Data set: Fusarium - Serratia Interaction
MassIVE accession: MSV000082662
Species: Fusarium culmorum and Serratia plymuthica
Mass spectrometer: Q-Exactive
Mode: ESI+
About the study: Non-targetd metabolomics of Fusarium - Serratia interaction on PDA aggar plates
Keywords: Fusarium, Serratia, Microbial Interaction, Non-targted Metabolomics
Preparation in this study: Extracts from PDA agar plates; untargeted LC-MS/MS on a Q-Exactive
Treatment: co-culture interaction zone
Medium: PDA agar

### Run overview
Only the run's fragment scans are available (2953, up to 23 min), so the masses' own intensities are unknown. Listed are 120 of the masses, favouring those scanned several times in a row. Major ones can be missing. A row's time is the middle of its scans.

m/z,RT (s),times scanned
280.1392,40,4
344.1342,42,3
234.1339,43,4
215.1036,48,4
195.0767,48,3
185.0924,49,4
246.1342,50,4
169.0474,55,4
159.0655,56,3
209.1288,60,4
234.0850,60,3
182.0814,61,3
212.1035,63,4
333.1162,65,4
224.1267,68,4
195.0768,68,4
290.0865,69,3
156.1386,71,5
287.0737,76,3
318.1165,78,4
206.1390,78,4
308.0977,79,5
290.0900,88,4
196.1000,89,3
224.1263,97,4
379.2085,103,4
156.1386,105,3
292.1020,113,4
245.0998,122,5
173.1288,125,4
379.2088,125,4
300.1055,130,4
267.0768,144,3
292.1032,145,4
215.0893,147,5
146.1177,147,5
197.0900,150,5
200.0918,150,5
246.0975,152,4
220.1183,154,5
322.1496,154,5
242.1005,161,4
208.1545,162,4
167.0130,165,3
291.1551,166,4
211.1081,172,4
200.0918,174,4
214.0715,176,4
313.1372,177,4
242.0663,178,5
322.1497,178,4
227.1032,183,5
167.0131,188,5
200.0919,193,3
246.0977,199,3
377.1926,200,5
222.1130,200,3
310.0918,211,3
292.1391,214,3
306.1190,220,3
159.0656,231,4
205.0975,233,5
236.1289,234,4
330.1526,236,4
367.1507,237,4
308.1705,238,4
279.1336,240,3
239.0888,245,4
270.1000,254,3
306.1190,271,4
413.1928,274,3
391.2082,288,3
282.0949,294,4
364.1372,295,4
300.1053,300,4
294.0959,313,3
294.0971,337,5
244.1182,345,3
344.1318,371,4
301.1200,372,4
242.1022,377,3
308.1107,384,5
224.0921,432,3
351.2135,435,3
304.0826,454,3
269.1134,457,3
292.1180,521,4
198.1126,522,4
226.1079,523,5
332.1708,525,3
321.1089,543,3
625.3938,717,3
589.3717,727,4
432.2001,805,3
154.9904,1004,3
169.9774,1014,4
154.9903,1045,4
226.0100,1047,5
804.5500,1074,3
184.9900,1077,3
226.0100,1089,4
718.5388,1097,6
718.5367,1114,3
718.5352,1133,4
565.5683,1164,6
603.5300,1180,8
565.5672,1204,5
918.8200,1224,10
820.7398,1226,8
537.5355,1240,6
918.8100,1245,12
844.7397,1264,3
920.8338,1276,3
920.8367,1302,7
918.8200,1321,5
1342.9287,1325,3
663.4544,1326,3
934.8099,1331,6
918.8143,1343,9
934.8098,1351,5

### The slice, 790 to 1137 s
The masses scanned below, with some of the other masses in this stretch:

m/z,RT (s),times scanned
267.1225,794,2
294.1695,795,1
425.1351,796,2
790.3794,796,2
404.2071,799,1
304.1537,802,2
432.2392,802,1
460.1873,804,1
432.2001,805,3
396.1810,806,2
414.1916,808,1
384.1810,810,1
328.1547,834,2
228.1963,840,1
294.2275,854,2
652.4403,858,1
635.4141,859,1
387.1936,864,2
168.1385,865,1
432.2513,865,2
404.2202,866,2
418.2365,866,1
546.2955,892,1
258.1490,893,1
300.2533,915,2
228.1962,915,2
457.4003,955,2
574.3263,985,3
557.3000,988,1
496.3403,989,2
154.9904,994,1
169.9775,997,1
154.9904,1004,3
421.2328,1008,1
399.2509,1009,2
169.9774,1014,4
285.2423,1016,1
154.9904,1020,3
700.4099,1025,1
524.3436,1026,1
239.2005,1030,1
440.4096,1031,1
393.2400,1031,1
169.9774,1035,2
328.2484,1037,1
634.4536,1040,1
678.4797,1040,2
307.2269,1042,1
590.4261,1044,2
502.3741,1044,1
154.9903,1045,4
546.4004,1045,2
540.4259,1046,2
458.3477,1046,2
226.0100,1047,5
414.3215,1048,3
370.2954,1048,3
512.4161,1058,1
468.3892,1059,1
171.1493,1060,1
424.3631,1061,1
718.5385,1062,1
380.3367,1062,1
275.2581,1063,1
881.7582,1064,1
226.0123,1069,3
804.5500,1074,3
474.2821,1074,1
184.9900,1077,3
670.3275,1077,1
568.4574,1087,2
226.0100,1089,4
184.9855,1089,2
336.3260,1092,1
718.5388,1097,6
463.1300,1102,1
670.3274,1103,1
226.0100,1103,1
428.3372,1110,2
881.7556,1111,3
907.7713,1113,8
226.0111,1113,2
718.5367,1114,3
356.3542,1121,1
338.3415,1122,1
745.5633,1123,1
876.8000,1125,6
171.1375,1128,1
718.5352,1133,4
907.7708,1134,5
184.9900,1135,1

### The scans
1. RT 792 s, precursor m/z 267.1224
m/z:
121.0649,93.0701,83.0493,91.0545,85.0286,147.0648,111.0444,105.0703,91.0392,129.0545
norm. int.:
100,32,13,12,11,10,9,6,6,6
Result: The ion is C14H19O5+. Confidence 0.99.
Peak formulas, by exact mass: m/z 83.0493 C5H7O+; m/z 85.0286 C4H5O2+; m/z 91.0392 C3H7O3+; m/z 91.0545 C7H7+; m/z 93.0701 C7H9+; m/z 105.0703 C8H9+; m/z 111.0444 C6H7O2+; m/z 121.0649 C8H9O+; m/z 129.0545 C6H9O3+; m/z 147.0648 C6H11O4+

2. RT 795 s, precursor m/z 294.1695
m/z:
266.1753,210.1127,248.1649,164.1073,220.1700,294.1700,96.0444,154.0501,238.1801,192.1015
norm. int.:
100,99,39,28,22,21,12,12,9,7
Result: The ion is C16H24NO4+. Confidence 0.99. Likely class: Carboxylic acids and derivatives.
Peak formulas, by exact mass: m/z 96.0444 C5H6NO+; m/z 154.0501 C7H8NO3+; m/z 164.1073 C10H14NO+; m/z 192.1015 C11H14NO2+; m/z 210.1127 C11H16NO3+ (loss of C5H8O); m/z 220.1700 C14H22NO+ (loss of C2H2O3); m/z 238.1801 C14H24NO2+ (loss of C2O2); m/z 248.1649 C15H22NO2+ (loss of CH2O2); m/z 266.1753 C15H24NO3+ (loss of CO); m/z 294.1700 precursor

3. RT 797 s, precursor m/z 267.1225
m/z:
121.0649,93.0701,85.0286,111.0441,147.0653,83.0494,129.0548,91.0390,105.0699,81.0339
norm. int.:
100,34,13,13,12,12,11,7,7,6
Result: The ion is C14H19O5+. Confidence 0.99.
Peak formulas, by exact mass: m/z 81.0339 C5H5O+; m/z 83.0494 C5H7O+; m/z 85.0286 C4H5O2+; m/z 91.0390 C3H7O3+; m/z 93.0701 C7H9+; m/z 105.0699 C8H9+; m/z 111.0441 C6H7O2+; m/z 121.0649 C8H9O+; m/z 129.0548 C6H9O3+; m/z 147.0653 C6H11O4+

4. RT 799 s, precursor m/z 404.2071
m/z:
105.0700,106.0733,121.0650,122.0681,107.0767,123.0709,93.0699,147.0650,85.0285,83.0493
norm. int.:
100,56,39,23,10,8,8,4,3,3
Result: Likely formula C22H26O6 ([M+NH4]+, ion C22H30NO6+). Confidence 0.73.
Possible structures for C22H26O6 [M+NH4]+ (probability): Cc1ccc(C2OC3COC(c4ccc(C)cc4)OC3C(C(O)CO)O2)cc1, p=0.38; Cc1ccccc1C1(C)OC2COC(c3ccccc3)OC2C(C(O)CO)O1, p=0.07; Cc1ccc(C2OCC(C(O)C(O)C3COC(c4ccc(C)cc4)O3)O2)cc1, p=0.06; Cc1ccc(C2OCC(C3OC(c4ccc(C)cc4)OC3C(O)CO)O2)cc1, p=0.05; Cc1ccccc1C1OC2COC(c3ccccc3C)OC2C(C(O)CO)O1, p=0.03; something else, p=0.41
Peak formulas, by exact mass: m/z 93.0699 C7H9+; m/z 105.0700 C8H9+; m/z 121.0650 C8H9O+; m/z 147.0650 C6H11O4+

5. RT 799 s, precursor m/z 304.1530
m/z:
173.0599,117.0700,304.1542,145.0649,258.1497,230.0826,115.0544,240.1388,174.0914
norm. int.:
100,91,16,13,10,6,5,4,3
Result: The ion is C17H22NO4+. Confidence 1.00. Likely class: Carboxylic acids and derivatives.
Peak formulas, by exact mass: m/z 115.0544 C9H7+; m/z 117.0700 C9H9+; m/z 145.0649 C10H9O+; m/z 173.0599 C11H9O2+; m/z 230.0826 C13H12NO3+ (loss of C4H10O); m/z 258.1497 C16H20NO2+ (loss of CH2O2); m/z 304.1542 precursor

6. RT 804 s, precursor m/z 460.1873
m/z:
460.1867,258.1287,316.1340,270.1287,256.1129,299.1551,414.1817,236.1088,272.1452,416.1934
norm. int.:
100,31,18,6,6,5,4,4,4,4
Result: Ion formula probably C26H26N3O5+. Confidence 0.61.
Peak formulas, by exact mass: m/z 256.1129 C19H14N+; m/z 258.1287 C19H16N+; m/z 270.1287 C20H16N+; m/z 272.1452 C20H18N+; m/z 299.1551 C21H19N2+; m/z 316.1340 C21H18NO2+; m/z 414.1817 C25H24N3O3+ (loss of CH2O2); m/z 460.1867 precursor

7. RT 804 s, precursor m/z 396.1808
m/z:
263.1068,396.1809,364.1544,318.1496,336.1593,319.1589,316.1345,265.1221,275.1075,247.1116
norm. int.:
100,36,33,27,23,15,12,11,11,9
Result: The ion is C23H26NO5+. Confidence 1.00.
Peak formulas, by exact mass: m/z 247.1116 C18H15O+; m/z 263.1068 C18H15O2+; m/z 265.1221 C18H17O2+; m/z 275.1075 C19H15O2+; m/z 316.1345 C21H18NO2+; m/z 318.1496 C21H20NO2+ (loss of C2H6O3); m/z 319.1589 C21H21NO2+•; m/z 336.1593 C21H22NO3+ (loss of C2H4O2); m/z 364.1544 C22H22NO4+ (loss of CH4O); m/z 396.1809 precursor

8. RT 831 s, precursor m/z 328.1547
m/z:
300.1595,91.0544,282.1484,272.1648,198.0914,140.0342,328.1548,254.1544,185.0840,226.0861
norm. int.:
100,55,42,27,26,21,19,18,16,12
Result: The ion is C19H22NO4+. Confidence 1.00.
Peak formulas, by exact mass: m/z 91.0544 C7H7+; m/z 140.0342 C6H6NO3+; m/z 185.0840 C12H11NO+•; m/z 198.0914 C13H12NO+; m/z 226.0861 C14H12NO2+; m/z 254.1544 C17H20NO+ (loss of C2H2O3); m/z 272.1648 C17H22NO2+ (loss of C2O2); m/z 282.1484 C18H20NO2+ (loss of CH2O2); m/z 300.1595 C18H22NO3+ (loss of CO); m/z 328.1548 precursor

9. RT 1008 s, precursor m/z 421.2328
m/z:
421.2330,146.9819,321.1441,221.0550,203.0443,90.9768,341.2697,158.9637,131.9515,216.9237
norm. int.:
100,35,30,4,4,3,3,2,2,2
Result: Likely formula C18H39O7P ([M+Na]+, ion C18H39NaO7P+). Confidence 0.98. Likely class: Organic phosphoric acids and derivatives.
Possible structures for C18H39O7P [M+Na]+ (probability): Tri(butoxyethyl)phosphate, CCCCOCCOP(=O)(OCCOCCCC)OCCOCCCC, p=0.17; something else, p=0.83
Peak formulas, by exact mass: m/z 146.9819 C2H5NaO4P+; m/z 203.0443 C6H13NaO4P+; m/z 221.0550 C6H15NaO5P+; m/z 321.1441 C12H27NaO6P+; m/z 421.2330 precursor

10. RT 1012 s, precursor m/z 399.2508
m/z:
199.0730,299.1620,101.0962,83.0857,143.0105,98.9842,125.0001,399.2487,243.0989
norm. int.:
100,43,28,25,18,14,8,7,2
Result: Elutes with scan 9, and the two masses fit one molecule, C18H39O7P, as [M+Na]+ there and [M+H]+ here. Level 2: Tri(butoxyethyl)phosphate | C18H39O7P | [M+H]+ | CCCCOCCOP(=O)(OCCOCCCC)OCCOCCCC.
Peak formulas, by exact mass: m/z 83.0857 C6H11+; m/z 98.9842 H4O4P+; m/z 101.0962 C6H13O+ (piece *CCOCCCC); m/z 125.0001 C2H6O4P+; m/z 143.0105 C2H8O5P+; m/z 199.0730 C6H16O5P+; m/z 243.0989 C8H20O6P+; m/z 299.1620 C12H28O6P+ (piece *OP(=O)(OCCOCCCC)OCCOCCCC); m/z 399.2487 precursor

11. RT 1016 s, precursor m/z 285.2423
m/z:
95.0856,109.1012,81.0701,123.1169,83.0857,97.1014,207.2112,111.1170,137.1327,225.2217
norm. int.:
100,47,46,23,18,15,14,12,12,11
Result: The ion is C17H33O3+. Confidence 1.00.
Peak formulas, by exact mass: m/z 81.0701 C6H9+; m/z 83.0857 C6H11+; m/z 95.0856 C7H11+; m/z 97.1014 C7H13+; m/z 109.1012 C8H13+; m/z 111.1170 C8H15+; m/z 123.1169 C9H15+; m/z 137.1327 C10H17+; m/z 207.2112 C15H27+ (loss of C2H6O3); m/z 225.2217 C15H29O+ (loss of C2H4O2)

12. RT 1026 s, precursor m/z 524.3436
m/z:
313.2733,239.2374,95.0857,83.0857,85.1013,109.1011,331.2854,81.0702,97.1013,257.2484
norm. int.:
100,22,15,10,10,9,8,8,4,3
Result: Likely formula C25H46O10 ([M+NH4]+, ion C25H50NO10+). Confidence 0.98. Likely class: Fatty Acyls.
Possible structures for C25H46O10 [M+NH4]+ (probability): CCCCCCCCCCCCCCCC(=O)OCC(O)COC1OC(C(=O)O)C(O)C(O)C1O (in silico), p=0.15; CCCCCCCCCCCCCCCC(=O)OCC(CO)OC1OC(C(=O)O)C(O)C(O)C1O (in silico), p=0.05; something else, p=0.80
Peak formulas, by exact mass: m/z 81.0702 C6H9+; m/z 83.0857 C6H11+; m/z 85.1013 C6H13+; m/z 95.0857 C7H11+; m/z 97.1013 C7H13+; m/z 109.1011 C8H13+; m/z 239.2374 C16H31O+; m/z 313.2733 C19H37O3+; m/z 331.2854 C19H39O4+

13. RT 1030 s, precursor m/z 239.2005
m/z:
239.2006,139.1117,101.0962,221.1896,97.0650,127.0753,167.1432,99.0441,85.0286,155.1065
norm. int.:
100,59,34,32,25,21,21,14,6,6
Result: The ion is C15H27O2+. Confidence 1.00.
Peak formulas, by exact mass: m/z 85.0286 C4H5O2+; m/z 97.0650 C6H9O+; m/z 99.0441 C5H7O2+; m/z 101.0962 C6H13O+; m/z 127.0753 C7H11O2+; m/z 139.1117 C9H15O+; m/z 155.1065 C9H15O2+ (loss of C6H12); m/z 167.1432 C11H19O+ (loss of C4H8O); m/z 221.1896 C15H25O+ (loss of H2O); m/z 239.2006 precursor

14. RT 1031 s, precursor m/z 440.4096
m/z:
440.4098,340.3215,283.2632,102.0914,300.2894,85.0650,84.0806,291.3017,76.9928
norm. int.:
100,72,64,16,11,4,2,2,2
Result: Likely formula C27H53NO3 ([M+H]+, ion C27H54NO3+). Confidence 0.97. Likely class: Fatty Acyls.
Possible structures for C27H53NO3 [M+H]+ (probability): CCCCCCCCCCCCCCCC(=O)OCCN1C(C)(C)CC(O)CC1(C)C (in silico), p=0.20; something else, p=0.80
Peak formulas, by exact mass: m/z 85.0650 C5H9O+; m/z 102.0914 C5H12NO+; m/z 283.2632 C18H35O2+; m/z 300.2894 C18H38NO2+; m/z 340.3215 C21H42NO2+; m/z 440.4098 precursor

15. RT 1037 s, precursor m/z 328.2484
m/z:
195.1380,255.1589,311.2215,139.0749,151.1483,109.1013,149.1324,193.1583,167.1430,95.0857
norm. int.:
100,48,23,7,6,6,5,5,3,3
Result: The ion is C18H34NO4+. Confidence 0.99.
Peak formulas, by exact mass: m/z 109.1013 C8H13+; m/z 139.0749 C8H11O2+; m/z 149.1324 C11H17+; m/z 151.1483 C11H19+; m/z 193.1583 C13H21O+; m/z 195.1380 C12H19O2+; m/z 255.1589 C14H23O4+ (loss of C4H11N); m/z 311.2215 C18H31O4+ (loss of NH3)

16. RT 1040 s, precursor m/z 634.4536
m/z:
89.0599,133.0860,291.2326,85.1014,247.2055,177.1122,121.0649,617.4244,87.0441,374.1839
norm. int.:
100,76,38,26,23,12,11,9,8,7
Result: C33H60O10, [M+NH4]+: Nonoxynol-9 or an isomer (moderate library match). CCCCCCCCCc1ccc(OCCOCCOCCOCCOCCOCCOCCOCCOCCO)cc1.
Peak formulas, by exact mass: m/z 85.1014 C6H13+; m/z 87.0441 C4H7O2+; m/z 89.0599 C4H9O2+; m/z 121.0649 C8H9O+; m/z 133.0860 C6H13O3+; m/z 177.1122 C8H17O4+; m/z 247.2055 C17H27O+; m/z 291.2326 C19H31O2+; m/z 617.4244 C33H61O10+ (loss of NH3)

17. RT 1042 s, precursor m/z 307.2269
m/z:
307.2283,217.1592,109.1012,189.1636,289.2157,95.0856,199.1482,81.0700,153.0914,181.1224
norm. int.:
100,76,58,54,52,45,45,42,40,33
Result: The ion is C19H31O3+. Confidence 1.00. Likely class: Prenol lipids.
Peak formulas, by exact mass: m/z 81.0700 C6H9+; m/z 95.0856 C7H11+; m/z 109.1012 C8H13+; m/z 153.0914 C9H13O2+; m/z 181.1224 C11H17O2+; m/z 189.1636 C14H21+; m/z 217.1592 C15H21O+ (loss of C4H10O2); m/z 289.2157 C19H29O2+ (loss of H2O); m/z 307.2283 precursor

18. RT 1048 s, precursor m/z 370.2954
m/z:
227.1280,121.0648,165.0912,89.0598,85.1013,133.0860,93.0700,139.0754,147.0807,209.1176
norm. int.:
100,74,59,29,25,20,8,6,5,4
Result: Likely formula C21H36O4 ([M+NH4]+, ion C21H40NO4+). Confidence 0.99. Likely class: Phenol ethers.
Possible structures for C21H36O4 [M+NH4]+ (probability): CCCCCCC(C)(C)c1ccc(OCCOCCOCCO)cc1, p=0.29; something else, p=0.71
Peak formulas, by exact mass: m/z 85.1013 C6H13+; m/z 93.0700 C7H9+; m/z 121.0648 C8H9O+; m/z 139.0754 C8H11O2+; m/z 147.0807 C10H11O+; m/z 165.0912 C10H13O2+; m/z 227.1280 C12H19O4+

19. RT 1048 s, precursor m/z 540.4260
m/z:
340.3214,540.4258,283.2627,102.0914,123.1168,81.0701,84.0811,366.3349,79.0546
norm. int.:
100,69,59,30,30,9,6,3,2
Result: Likely formula C31H57NO6 ([M+H]+, ion C31H58NO6+). Confidence 0.96. Likely class: Fatty Acyls.
Possible structures for C31H57NO6 [M+H]+ (probability): CCCCCCCCCCCCCCCC(=O)OCCN1C(C)(C)CC(OC(=O)CCC(=O)O)CC1(C)C (in silico), p=0.23; something else, p=0.77
Peak formulas, by exact mass: m/z 81.0701 C6H9+; m/z 84.0811 C5H10N+; m/z 102.0914 C5H12NO+; m/z 123.1168 C9H15+; m/z 283.2627 C18H35O2+; m/z 340.3214 C21H42NO2+; m/z 540.4258 precursor

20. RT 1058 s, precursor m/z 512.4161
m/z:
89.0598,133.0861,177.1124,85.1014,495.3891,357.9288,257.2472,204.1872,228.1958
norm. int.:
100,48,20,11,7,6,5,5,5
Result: Likely formula C26H54O8 ([M+NH4]+, ion C26H58NO8+). Confidence 0.97. Likely class: Organooxygen compounds.
Possible structures for C26H54O8 [M+NH4]+ (probability): Dodecylheptaglycol, CCCCCCCCCCCCOCCOCCOCCOCCOCCOCCOCCO, p=0.61; something else, p=0.39
Peak formulas, by exact mass: m/z 85.1014 C6H13+; m/z 89.0598 C4H9O2+; m/z 133.0861 C6H13O3+; m/z 177.1124 C8H17O4+; m/z 228.1958 C13H26NO2+; m/z 257.2472 C16H33O2+; m/z 495.3891 C26H55O8+ (loss of NH3)

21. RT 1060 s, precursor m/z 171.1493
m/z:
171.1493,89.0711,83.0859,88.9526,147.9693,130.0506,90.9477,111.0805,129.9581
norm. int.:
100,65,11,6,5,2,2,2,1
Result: Likely formula C9H18N2O ([M+H]+, ion C9H19N2O+). Confidence 0.92.
Possible structures for C9H18N2O [M+H]+ (probability): 2-amino-N-cyclohexylpropanamide, CC(N)C(=O)NC1CCCCC1, p=0.08; 2-(methylamino)-N-(1-methylcyclopentyl)acetamide, CNCC(=O)NC1(C)CCCC1, p=0.04; 1-Cyclohexyl-3-ethylurea, CCNC(=O)NC1CCCCC1, p=0.04; something else, p=0.84
Peak formulas, by exact mass: m/z 83.0859 C6H11+ (loss of C3H8N2O); m/z 89.0711 C3H9N2O+ (loss of C6H10); m/z 171.1493 precursor

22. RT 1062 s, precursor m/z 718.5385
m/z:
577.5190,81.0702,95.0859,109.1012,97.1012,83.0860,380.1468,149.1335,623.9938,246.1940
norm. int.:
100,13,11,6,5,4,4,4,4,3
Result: Lipid: PE 34:1 (C39H76NO8P, [M+H]+).
Peak formulas, by exact mass: m/z 81.0702 C6H9+; m/z 83.0860 C6H11+; m/z 95.0859 C7H11+; m/z 97.1012 C7H13+; m/z 109.1012 C8H13+; m/z 577.5190 C37H69O4+

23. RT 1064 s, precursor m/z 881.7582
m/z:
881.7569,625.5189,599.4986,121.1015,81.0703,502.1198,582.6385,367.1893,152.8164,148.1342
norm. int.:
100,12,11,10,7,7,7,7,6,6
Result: Ion formula probably C55H102NaO6+.
Peak formulas, by exact mass: m/z 81.0703 C6H9+; m/z 121.1015 C9H13+; m/z 599.4986 C37H68NaO4+; m/z 625.5189 C39H70NaO4+; m/z 881.7569 precursor

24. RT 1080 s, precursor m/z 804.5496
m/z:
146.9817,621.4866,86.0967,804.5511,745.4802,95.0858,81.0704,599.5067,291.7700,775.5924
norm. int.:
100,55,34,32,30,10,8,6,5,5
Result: A weak lead: PC 36:4, C44H80NO8P, [M+Na]+. Confidence 0.58.
Peak formulas, by exact mass: m/z 81.0704 C6H9+; m/z 86.0967 C5H12N+; m/z 95.0858 C7H11+; m/z 146.9817 C2H5NaO4P+; m/z 745.4802 C41H71NaO8P+ (loss of C3H9N); m/z 804.5511 precursor

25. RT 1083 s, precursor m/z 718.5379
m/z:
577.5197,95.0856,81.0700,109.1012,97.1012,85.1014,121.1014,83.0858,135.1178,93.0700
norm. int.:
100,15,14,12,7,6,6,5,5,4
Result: PE 34:1, C39H76NO8P, [M+H]+; phosphatidylethanolamine by its class-specific fragments.
Peak formulas, by exact mass: m/z 81.0700 C6H9+; m/z 83.0858 C6H11+; m/z 85.1014 C6H13+; m/z 95.0856 C7H11+; m/z 97.1012 C7H13+; m/z 109.1012 C8H13+; m/z 121.1014 C9H13+; m/z 135.1178 C10H15+; m/z 577.5197 C37H69O4+

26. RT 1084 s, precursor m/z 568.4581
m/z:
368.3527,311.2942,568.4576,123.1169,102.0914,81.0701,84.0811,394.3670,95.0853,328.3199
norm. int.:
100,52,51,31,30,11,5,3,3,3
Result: The ion is C33H62NO6+. Confidence 0.99. Likely class: Fatty Acyls.
Peak formulas, by exact mass: m/z 81.0701 C6H9+; m/z 84.0811 C5H10N+; m/z 102.0914 C5H12NO+; m/z 123.1169 C9H15+; m/z 311.2942 C20H39O2+; m/z 368.3527 C23H46NO2+; m/z 568.4576 precursor

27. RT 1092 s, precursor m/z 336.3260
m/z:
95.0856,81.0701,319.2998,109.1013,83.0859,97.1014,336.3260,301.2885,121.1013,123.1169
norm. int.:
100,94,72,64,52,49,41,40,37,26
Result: Likely formula C22H41NO ([M+H]+, ion C22H42NO+). Confidence 0.95.
Peak formulas, by exact mass: m/z 81.0701 C6H9+; m/z 83.0859 C6H11+; m/z 95.0856 C7H11+; m/z 97.1014 C7H13+; m/z 109.1013 C8H13+; m/z 121.1013 C9H13+; m/z 123.1169 C9H15+; m/z 301.2885 C22H37+ (loss of H2O + NH3); m/z 319.2998 C22H39O+ (loss of NH3); m/z 336.3260 precursor

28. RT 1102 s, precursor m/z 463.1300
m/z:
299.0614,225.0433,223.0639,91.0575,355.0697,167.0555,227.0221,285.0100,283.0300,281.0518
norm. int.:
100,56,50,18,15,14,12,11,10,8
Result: Reads as siloxane background ion. Confidence 0.92.

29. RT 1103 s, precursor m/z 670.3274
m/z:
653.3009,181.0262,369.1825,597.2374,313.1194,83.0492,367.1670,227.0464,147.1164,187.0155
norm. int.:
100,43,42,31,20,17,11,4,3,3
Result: Likely formula C33H50O9P2 ([M+NH4]+, ion C33H54NO9P2+). Confidence 0.81.
Peak formulas, by exact mass: m/z 83.0492 C5H7O+; m/z 181.0262 C5H10O5P+; m/z 227.0464 C10H12O4P+; m/z 313.1194 C15H22O5P+; m/z 369.1825 C19H30O5P+; m/z 597.2374 C29H43O9P2+ (loss of C4H11N); m/z 653.3009 C33H51O9P2+ (loss of NH3)

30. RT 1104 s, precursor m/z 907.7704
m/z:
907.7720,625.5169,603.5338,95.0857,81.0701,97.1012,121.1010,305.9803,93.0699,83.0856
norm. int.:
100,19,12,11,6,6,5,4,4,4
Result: Ion formula probably C57H104NaO6+. Confidence 0.69. Likely class: Glycerolipids.
Peak formulas, by exact mass: m/z 81.0701 C6H9+; m/z 83.0856 C6H11+; m/z 93.0699 C7H9+; m/z 95.0857 C7H11+; m/z 97.1012 C7H13+; m/z 121.1010 C9H13+; m/z 907.7720 precursor

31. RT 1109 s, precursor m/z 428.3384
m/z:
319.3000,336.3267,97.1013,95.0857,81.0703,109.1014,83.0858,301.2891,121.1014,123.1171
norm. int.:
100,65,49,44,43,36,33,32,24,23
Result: The ion is C24H46NO5+. Confidence 0.96.
Peak formulas, by exact mass: m/z 81.0703 C6H9+; m/z 83.0858 C6H11+; m/z 95.0857 C7H11+; m/z 97.1013 C7H13+; m/z 109.1014 C8H13+; m/z 121.1014 C9H13+; m/z 123.1171 C9H15+; m/z 301.2891 C22H37+; m/z 319.3000 C22H39O+; m/z 336.3267 C22H42NO+ (loss of C2H4O4)

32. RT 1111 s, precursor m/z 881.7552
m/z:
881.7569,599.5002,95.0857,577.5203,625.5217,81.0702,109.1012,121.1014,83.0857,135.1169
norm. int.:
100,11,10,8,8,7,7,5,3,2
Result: Likely formula C55H102O6 ([M+Na]+, ion C55H102NaO6+). Confidence 0.86. Likely class: Glycerolipids.
Peak formulas, by exact mass: m/z 81.0702 C6H9+; m/z 83.0857 C6H11+; m/z 95.0857 C7H11+; m/z 109.1012 C8H13+; m/z 121.1014 C9H13+; m/z 135.1169 C10H15+; m/z 599.5002 C37H68NaO4+; m/z 881.7569 precursor

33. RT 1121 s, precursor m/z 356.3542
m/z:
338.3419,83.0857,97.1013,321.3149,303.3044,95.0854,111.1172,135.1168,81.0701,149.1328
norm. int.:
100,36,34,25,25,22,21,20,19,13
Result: The ion is C22H46NO2+. Confidence 1.00. Likely class: Fatty Acyls.
Peak formulas, by exact mass: m/z 81.0701 C6H9+; m/z 83.0857 C6H11+; m/z 95.0854 C7H11+; m/z 97.1013 C7H13+; m/z 111.1172 C8H15+; m/z 135.1168 C10H15+; m/z 149.1328 C11H17+; m/z 303.3044 C22H39+ (loss of 2 H2O + NH3); m/z 321.3149 C22H41O+ (loss of H2O + NH3); m/z 338.3419 C22H44NO+ (loss of H2O)

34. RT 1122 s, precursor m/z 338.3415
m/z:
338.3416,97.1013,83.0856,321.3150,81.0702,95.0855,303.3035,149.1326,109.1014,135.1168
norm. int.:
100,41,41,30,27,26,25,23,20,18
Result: The ion is C22H44NO+. Confidence 1.00. Likely class: Fatty Acyls.
Peak formulas, by exact mass: m/z 81.0702 C6H9+; m/z 83.0856 C6H11+; m/z 95.0855 C7H11+; m/z 97.1013 C7H13+; m/z 109.1014 C8H13+; m/z 135.1168 C10H15+; m/z 149.1326 C11H17+; m/z 303.3035 C22H39+ (loss of H2O + NH3); m/z 321.3150 C22H41O+ (loss of NH3); m/z 338.3416 precursor

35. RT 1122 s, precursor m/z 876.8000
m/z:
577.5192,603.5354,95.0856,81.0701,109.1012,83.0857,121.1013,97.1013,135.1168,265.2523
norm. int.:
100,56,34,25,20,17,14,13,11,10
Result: Level 3: TG 52:2 | C55H102O6 | [M+NH4]+.
Peak formulas, by exact mass: m/z 81.0701 C6H9+; m/z 83.0857 C6H11+; m/z 95.0856 C7H11+; m/z 97.1013 C7H13+; m/z 109.1012 C8H13+; m/z 121.1013 C9H13+; m/z 135.1168 C10H15+; m/z 265.2523 C18H33O+; m/z 577.5192 C37H69O4+; m/z 603.5354 C39H71O4+

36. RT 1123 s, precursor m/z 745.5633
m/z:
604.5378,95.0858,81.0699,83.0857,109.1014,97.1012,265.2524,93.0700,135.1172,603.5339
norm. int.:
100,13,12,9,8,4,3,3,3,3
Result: By mass alone: 109.1014 C8H13+, 95.0858 C7H11+, 83.0857 C6H11+, 81.0699 C6H9+.

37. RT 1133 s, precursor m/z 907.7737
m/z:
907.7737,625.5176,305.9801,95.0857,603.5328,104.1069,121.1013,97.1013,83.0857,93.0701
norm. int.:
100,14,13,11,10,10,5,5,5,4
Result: Ion formula probably C57H104NaO6+. Confidence 0.51. Likely class: Glycerolipids.
Peak formulas, by exact mass: m/z 83.0857 C6H11+; m/z 93.0701 C7H9+; m/z 95.0857 C7H11+; m/z 97.1013 C7H13+; m/z 121.1013 C9H13+; m/z 907.7737 precursor

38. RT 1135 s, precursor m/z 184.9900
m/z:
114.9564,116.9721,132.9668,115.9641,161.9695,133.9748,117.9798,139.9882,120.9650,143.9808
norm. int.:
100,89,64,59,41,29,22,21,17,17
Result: Reads as inorganic or metal-containing ion. Confidence 0.80.

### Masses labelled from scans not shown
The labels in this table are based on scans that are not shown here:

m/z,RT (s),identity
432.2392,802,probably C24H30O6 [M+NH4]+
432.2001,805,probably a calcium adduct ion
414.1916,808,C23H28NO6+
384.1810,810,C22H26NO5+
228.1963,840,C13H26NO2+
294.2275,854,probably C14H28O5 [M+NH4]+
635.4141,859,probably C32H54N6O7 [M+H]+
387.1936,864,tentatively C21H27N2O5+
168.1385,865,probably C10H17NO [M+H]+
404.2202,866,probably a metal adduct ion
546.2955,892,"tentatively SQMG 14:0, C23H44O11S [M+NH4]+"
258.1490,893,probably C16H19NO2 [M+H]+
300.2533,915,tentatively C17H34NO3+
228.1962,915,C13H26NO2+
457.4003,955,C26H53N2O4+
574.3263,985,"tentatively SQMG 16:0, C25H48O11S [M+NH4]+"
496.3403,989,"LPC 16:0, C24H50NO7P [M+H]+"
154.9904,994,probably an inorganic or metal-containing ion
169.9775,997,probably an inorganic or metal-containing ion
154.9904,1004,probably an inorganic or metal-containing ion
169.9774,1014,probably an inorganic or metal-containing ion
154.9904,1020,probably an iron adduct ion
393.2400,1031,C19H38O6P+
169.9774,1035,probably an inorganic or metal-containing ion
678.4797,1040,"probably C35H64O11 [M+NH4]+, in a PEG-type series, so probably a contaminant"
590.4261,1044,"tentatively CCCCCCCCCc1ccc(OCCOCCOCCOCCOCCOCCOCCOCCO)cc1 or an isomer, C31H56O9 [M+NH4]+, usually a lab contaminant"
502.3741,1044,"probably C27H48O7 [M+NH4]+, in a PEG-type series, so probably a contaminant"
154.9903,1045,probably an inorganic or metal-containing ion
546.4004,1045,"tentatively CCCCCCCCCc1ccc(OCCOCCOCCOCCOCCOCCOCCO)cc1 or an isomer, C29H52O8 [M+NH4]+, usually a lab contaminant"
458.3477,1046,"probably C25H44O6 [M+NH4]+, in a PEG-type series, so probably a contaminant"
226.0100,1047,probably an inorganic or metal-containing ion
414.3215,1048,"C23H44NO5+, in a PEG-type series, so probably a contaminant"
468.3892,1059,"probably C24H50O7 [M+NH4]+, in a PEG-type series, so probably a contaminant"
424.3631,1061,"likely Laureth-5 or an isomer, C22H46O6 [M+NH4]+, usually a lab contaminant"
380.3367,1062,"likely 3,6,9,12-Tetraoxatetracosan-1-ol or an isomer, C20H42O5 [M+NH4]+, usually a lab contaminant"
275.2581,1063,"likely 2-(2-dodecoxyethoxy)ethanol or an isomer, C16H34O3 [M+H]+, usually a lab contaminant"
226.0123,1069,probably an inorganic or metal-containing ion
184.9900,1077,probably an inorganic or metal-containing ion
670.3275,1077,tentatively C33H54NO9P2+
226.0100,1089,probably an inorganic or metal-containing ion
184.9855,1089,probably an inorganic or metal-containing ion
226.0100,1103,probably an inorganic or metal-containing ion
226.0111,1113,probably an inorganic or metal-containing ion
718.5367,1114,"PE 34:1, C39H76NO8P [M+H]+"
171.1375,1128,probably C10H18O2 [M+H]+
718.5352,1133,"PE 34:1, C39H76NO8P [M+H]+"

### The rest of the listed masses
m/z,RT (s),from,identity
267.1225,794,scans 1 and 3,C14H19O5+
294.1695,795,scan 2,C16H24NO4+
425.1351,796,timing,probably [M+K]+ of the molecule that gives 404.2071 (C22H26O6)
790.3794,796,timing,probably [2M+NH4]+ of the molecule that gives 404.2071 (C22H26O6)
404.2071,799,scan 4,probably C22H26O6 [M+NH4]+
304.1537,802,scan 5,C17H22NO4+
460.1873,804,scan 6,tentatively C26H26N3O5+
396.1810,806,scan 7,C23H26NO5+
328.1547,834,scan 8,C19H22NO4+
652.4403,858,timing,probably [M+NH4]+ of the molecule that gives 635.4141 (C32H54N6O7)
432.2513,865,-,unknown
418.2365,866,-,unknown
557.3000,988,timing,probably [M+H]+ of the molecule that gives 574.3263 (tentatively SQMG 16:0)
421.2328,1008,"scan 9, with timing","probably [M+Na]+ of the molecule that gives 399.2509 (putatively Tri(butoxyethyl)phosphate), usually a lab contaminant"
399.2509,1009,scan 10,"putatively Tri(butoxyethyl)phosphate, C18H39O7P [M+H]+, usually a lab contaminant"
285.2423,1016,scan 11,C17H33O3+
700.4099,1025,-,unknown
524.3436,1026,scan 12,probably C25H46O10 [M+NH4]+
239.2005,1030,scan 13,C15H27O2+
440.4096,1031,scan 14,probably C27H53NO3 [M+H]+
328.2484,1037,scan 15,C18H34NO4+
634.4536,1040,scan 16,"tentatively Nonoxynol-9 or an isomer, C33H60O10 [M+NH4]+, usually a lab contaminant"
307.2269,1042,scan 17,C19H31O3+
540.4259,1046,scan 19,probably C31H57NO6 [M+H]+
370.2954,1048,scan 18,"probably C21H36O4 [M+NH4]+, in a PEG-type series, so probably a contaminant"
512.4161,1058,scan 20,"probably C26H54O8 [M+NH4]+, in a PEG-type series, so probably a contaminant"
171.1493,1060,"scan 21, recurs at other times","probably C9H18N2O [M+H]+ (perhaps background, or a peak's tail)"
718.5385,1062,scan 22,"PE 34:1, C39H76NO8P [M+H]+"
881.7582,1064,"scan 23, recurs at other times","tentatively C55H102NaO6+ (perhaps background, or a peak's tail)"
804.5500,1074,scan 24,"tentatively PC 36:4, C44H80NO8P [M+Na]+"
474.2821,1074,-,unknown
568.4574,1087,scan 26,C33H62NO6+
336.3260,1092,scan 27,probably C22H41NO [M+H]+
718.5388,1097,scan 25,"PE 34:1, C39H76NO8P [M+H]+"
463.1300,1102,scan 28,probably a siloxane background ion
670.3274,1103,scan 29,probably C33H50O9P2 [M+NH4]+
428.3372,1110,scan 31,C24H46NO5+
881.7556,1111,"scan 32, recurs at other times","probably C55H102O6 [M+Na]+ (perhaps background, or a peak's tail)"
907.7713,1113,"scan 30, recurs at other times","tentatively C57H104NaO6+ (perhaps background, or a peak's tail)"
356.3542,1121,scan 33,C22H46NO2+
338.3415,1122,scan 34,C22H44NO+
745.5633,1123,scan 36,unknown
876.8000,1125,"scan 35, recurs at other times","TG 52:2, C55H102O6 [M+NH4]+ (perhaps background, or a peak's tail)"
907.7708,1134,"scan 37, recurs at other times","tentatively C57H104NaO6+ (perhaps background, or a peak's tail)"
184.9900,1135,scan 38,probably an inorganic or metal-containing ion

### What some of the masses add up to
- At 799 s, 3 masses probably come from one molecule, C22H26O6: 404.2071 [M+NH4]+, 425.1351 [M+K]+ and 790.3794 [2M+NH4]+.
- At 859 s, 2 masses probably come from one molecule, C32H54N6O7: 635.4141 [M+H]+ and 652.4403 [M+NH4]+.
- At 985 s, 2 masses probably come from one molecule, tentatively SQMG 16:0 (C25H48O11S): 574.3263 [M+NH4]+ and 557.3000 [M+H]+.
- At 1009 s, 2 masses probably come from one molecule, putatively Tri(butoxyethyl)phosphate (C18H39O7P), usually a lab contaminant: 399.2509 [M+H]+ and 421.2328 [M+Na]+.